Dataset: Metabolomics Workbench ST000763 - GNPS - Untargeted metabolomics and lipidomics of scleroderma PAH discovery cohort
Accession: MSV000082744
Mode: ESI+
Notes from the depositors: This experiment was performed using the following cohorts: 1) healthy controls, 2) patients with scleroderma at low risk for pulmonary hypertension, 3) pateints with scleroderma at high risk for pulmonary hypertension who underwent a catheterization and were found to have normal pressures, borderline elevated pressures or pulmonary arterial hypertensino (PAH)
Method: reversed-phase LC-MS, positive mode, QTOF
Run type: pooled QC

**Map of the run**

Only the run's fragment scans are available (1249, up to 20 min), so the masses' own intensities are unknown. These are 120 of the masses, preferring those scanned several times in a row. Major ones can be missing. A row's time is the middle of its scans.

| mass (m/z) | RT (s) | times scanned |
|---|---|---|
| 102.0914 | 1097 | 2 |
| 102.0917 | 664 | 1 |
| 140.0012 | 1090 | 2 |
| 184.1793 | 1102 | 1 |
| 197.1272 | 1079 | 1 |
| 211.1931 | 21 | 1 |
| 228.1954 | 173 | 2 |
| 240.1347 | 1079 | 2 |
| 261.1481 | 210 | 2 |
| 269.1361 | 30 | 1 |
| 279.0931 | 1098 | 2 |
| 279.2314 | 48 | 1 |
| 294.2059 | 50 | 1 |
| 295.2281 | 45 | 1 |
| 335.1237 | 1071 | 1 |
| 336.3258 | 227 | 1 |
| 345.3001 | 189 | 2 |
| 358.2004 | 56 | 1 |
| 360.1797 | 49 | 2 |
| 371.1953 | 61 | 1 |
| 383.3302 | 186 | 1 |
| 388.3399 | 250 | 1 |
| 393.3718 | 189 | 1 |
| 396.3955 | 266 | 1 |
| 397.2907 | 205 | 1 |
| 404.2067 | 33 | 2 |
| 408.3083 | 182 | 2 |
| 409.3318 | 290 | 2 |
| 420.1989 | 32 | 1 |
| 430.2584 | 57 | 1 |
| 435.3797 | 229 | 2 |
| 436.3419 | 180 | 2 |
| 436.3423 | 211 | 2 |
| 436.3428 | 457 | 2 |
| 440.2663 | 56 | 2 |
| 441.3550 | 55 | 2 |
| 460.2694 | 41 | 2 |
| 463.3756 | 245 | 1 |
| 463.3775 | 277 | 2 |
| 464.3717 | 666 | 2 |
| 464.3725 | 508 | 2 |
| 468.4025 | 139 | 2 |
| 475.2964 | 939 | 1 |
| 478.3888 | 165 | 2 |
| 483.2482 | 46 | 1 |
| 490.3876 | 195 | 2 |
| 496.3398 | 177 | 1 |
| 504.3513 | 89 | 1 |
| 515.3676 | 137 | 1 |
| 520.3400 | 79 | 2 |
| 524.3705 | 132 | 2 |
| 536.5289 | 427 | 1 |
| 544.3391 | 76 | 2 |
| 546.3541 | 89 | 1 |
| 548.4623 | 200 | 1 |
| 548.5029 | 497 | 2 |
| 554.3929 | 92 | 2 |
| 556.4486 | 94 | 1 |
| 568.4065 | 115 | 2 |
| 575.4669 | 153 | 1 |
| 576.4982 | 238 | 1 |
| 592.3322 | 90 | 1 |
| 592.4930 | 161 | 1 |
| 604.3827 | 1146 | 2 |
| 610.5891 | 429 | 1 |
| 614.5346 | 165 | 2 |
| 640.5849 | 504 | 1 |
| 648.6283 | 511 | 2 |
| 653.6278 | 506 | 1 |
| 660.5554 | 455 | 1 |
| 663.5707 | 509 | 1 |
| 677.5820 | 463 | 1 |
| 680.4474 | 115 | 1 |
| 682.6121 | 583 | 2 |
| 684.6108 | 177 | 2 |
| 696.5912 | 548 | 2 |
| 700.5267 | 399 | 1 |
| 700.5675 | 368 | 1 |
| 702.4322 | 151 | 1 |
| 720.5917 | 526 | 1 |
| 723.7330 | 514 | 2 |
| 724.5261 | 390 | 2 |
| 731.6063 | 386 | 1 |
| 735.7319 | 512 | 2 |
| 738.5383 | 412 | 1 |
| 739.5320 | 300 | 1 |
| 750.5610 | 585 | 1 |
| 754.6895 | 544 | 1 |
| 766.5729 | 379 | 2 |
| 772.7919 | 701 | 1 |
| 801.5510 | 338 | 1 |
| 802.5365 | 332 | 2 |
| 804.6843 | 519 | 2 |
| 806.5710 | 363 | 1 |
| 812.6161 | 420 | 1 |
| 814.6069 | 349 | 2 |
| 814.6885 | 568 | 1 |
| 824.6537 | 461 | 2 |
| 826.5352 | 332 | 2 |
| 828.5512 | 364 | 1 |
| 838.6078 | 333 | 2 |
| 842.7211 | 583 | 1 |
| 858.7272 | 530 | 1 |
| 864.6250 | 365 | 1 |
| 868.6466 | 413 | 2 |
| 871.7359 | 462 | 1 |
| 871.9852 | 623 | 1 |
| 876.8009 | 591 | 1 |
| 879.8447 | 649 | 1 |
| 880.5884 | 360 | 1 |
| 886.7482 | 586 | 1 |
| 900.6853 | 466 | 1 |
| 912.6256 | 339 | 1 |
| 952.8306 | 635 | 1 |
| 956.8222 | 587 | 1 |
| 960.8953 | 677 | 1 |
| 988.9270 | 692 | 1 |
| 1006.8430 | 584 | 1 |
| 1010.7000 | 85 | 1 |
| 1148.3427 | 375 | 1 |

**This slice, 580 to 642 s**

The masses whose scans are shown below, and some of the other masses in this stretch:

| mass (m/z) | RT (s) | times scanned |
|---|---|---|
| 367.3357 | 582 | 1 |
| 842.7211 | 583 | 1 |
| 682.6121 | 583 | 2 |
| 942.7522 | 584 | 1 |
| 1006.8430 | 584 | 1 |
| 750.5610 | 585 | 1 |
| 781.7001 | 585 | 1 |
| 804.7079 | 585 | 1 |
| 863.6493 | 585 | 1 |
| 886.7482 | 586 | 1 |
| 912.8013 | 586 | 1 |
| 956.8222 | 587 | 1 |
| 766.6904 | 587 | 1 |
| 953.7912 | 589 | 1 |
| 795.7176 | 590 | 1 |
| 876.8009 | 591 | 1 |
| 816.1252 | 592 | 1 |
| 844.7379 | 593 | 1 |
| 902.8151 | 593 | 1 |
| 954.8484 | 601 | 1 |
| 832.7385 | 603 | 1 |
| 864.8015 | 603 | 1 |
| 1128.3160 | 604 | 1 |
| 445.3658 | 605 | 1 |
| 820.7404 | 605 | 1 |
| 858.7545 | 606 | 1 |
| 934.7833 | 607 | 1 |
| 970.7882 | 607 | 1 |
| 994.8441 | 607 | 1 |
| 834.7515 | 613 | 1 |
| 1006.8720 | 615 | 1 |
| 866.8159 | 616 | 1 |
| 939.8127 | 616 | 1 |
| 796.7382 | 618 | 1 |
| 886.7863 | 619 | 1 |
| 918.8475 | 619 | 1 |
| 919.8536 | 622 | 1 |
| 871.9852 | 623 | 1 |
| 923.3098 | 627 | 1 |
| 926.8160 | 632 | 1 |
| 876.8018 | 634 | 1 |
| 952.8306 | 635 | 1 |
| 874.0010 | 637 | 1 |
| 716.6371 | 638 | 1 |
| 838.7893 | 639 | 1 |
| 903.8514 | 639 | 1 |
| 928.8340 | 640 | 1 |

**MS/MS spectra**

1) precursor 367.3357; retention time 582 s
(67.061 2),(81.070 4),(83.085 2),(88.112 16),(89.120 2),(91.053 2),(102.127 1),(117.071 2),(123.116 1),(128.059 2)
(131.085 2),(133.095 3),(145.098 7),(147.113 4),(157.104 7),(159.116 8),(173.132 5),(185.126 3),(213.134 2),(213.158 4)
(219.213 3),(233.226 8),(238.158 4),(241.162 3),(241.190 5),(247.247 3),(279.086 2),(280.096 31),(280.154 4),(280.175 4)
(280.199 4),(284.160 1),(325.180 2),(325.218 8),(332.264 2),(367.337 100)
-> Tentative composition C27H43+. A better scan would help confirm this.

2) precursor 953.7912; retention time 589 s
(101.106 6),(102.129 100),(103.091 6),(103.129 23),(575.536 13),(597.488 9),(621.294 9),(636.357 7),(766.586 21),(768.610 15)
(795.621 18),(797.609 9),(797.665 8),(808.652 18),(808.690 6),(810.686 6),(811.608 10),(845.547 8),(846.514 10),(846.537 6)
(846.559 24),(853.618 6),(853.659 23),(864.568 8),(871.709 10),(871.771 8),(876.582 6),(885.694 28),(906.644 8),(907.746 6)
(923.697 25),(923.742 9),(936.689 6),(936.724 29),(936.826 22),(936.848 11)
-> Tentative composition C59H105N2O7+. Another ion of the same compound would help confirm this.

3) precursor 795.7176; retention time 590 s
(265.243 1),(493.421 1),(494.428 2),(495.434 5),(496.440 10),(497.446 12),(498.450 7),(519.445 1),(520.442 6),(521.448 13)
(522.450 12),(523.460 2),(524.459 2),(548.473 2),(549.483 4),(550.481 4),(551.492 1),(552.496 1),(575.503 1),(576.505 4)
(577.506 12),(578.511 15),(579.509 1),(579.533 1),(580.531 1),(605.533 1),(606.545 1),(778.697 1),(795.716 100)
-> The ion is C48H95N2O6+. Another ion of the same compound would help confirm this.
Peak assignments:
- 795.716 C48H95N2O6+ precursor
- 778.697 C48H92NO6+ (NH3 lost)
- 606.545 C38H72NO4+
- 580.531 C36H70NO4+
- 579.533 C37H71O4+
- 577.506 C36H67NO4+•
- 575.503 C32H67N2O6+
- 550.481 C34H64NO4+
- 549.483 C30H65N2O6+
- 522.450 C32H60NO4+
- 521.448 C32H59NO4+•
- 498.450 C30H60NO4+
- 493.421 C26H57N2O6+

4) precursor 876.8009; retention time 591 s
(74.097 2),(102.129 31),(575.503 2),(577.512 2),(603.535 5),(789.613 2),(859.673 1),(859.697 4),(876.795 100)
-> Tentative composition C55H106NO6+. Likely class: Glycerolipids.
Peak assignments:
- 876.795 C55H106NO6+ precursor
- 603.535 C39H71O4+
- 575.503 C37H67O4+

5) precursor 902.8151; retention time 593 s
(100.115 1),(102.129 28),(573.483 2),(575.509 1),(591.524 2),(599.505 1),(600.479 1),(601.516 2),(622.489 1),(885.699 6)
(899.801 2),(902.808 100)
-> The ion is C57H108NO6+. Likely class: Glycerolipids. A better scan would help confirm this.
Peak assignments:
- 902.808 C57H108NO6+ precursor
- 601.516 C39H69O4+

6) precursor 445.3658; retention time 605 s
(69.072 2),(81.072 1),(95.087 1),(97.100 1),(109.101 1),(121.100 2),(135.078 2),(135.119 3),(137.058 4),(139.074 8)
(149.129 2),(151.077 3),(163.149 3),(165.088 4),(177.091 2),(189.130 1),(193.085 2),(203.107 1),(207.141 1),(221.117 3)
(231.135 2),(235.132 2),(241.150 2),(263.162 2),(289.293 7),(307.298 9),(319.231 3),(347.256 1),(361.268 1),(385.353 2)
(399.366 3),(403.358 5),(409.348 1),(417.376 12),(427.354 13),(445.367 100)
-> Tentative composition C29H49O3+. A better scan would help confirm this.

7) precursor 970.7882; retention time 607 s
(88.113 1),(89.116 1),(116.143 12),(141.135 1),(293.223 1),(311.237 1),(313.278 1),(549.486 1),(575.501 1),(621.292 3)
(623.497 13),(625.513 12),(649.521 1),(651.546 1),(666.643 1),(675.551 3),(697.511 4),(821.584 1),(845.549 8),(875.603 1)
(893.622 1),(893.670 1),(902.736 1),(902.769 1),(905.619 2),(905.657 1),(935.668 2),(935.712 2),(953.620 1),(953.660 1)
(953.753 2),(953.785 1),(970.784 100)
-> The ion is C63H104NO6+. A better scan would help confirm this.

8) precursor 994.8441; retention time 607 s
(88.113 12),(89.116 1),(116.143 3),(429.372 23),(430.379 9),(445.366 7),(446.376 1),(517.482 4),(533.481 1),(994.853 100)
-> Fragments with one fitting formula: 116.143 C7H18N+, 88.113 C5H14N+. No formula scored well. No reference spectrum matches.

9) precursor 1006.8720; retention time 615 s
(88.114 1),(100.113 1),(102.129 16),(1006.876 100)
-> Tentative composition C65H116NO6+. A better scan would help confirm this.

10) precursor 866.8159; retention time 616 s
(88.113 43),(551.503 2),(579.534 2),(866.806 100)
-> Tentative composition C54H108NO6+.

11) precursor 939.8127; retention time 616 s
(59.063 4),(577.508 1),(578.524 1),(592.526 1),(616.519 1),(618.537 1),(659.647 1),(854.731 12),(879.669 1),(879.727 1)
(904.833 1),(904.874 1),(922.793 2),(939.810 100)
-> Tentative composition C60H108NO6+. What was isolated is the M+1 isotope of that ion.

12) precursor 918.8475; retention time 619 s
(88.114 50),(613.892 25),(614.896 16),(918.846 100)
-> Tentative composition C58H112NO6+. A better scan would help confirm this.

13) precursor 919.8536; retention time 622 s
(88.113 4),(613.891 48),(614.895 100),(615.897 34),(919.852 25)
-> Tentative composition C58H112NO6+. What was isolated is the M+1 isotope of that ion.

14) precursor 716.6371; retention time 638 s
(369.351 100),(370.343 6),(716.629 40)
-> Level 3: CE 22:5 | C49H78O2 | [M+NH4]+.
Peak assignments:
- 716.629 C49H82NO2+ precursor
- 369.351 C27H45+

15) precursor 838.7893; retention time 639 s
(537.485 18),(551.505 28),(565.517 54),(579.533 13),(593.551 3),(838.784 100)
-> triacylglycerol; TG 49:0; C52H100O6; [M+NH4]+.
Peak assignments:
- 838.784 C52H104NO6+ precursor
- 593.551 C38H73O4+
- 579.533 C37H71O4+
- 565.517 C36H69O4+
- 551.505 C35H67O4+

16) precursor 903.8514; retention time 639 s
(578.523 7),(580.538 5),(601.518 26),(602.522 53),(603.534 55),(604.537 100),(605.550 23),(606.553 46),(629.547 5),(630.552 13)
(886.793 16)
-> Tentative composition C57H111N2O5+. Another ion of the same compound would help confirm this.

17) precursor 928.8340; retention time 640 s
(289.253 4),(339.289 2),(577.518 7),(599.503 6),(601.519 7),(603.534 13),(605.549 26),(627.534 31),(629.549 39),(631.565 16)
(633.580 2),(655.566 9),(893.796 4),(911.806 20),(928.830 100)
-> Lipid: TG 56:4 (C59H106O6, [M+NH4]+).
Peak assignments:
- 928.830 C59H110NO6+ precursor
- 911.806 C59H107O6+ (NH3 lost)
- 893.796 C59H105O5+ (H2O + NH3 lost)
- 655.566 C43H75O4+
- 633.580 C41H77O4+
- 631.565 C41H75O4+
- 629.549 C41H73O4+
- 627.534 C41H71O4+
- 605.549 C39H73O4+
- 603.534 C39H71O4+
- 601.519 C39H69O4+
- 599.503 C39H67O4+
- 577.518 C37H69O4+
- 339.289 C21H39O3+
- 289.253 C20H33O+

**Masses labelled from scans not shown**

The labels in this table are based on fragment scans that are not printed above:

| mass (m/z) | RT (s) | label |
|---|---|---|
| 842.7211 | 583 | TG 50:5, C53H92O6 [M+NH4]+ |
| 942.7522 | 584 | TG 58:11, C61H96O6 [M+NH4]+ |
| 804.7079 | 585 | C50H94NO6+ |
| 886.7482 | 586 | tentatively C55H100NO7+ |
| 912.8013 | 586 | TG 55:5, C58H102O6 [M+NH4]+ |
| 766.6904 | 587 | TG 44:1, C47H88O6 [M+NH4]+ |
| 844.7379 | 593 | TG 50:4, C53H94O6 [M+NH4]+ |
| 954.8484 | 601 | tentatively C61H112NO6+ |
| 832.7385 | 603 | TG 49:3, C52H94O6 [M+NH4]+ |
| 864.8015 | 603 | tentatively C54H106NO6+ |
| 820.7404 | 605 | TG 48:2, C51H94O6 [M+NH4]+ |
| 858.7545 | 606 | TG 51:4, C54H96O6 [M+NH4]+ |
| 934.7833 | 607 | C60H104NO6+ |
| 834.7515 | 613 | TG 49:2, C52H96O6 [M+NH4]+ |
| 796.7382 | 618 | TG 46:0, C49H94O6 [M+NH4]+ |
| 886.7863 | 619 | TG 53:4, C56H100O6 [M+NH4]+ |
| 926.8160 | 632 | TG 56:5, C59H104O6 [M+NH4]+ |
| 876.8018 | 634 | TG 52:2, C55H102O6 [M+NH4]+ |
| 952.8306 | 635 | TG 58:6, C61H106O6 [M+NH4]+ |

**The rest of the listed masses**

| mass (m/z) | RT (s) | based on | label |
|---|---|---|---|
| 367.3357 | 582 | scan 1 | tentatively C27H43+ |
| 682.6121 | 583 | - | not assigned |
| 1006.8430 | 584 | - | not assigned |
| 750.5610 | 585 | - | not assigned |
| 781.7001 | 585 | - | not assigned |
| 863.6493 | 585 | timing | probably [M+K]+ of the molecule that gives 842.7211 (TG 50:5) |
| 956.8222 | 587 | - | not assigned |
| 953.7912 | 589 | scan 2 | tentatively C59H105N2O7+ |
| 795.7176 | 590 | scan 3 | probably C48H95N2O6+ |
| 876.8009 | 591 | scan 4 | tentatively C55H106NO6+ |
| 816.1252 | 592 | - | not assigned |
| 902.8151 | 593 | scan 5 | probably C57H108NO6+ |
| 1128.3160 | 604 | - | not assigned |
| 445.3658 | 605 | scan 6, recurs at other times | tentatively C29H49O3+ (perhaps background, or a peak's tail) |
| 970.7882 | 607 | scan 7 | probably C63H104NO6+ |
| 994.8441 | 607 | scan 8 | not assigned |
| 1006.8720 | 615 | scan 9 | tentatively C65H116NO6+ |
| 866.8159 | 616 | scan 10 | tentatively C54H108NO6+ |
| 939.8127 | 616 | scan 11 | perhaps an isotope peak of C60H108NO6+ |
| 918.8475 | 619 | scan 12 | tentatively C58H112NO6+ |
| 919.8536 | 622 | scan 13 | perhaps an isotope peak of C58H112NO6+ |
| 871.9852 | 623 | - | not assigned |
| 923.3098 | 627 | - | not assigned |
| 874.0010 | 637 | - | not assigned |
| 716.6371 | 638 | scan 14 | CE 22:5, C49H78O2 [M+NH4]+ |
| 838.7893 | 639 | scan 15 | TG 49:0, C52H100O6 [M+NH4]+ |
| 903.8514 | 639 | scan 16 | tentatively C57H111N2O5+ |
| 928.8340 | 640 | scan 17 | TG 56:4, C59H106O6 [M+NH4]+ |

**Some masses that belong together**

- At 583 s, 2 masses probably come from one molecule, TG 50:5 (C53H92O6): 842.7211 [M+NH4]+ and 863.6493 [M+K]+.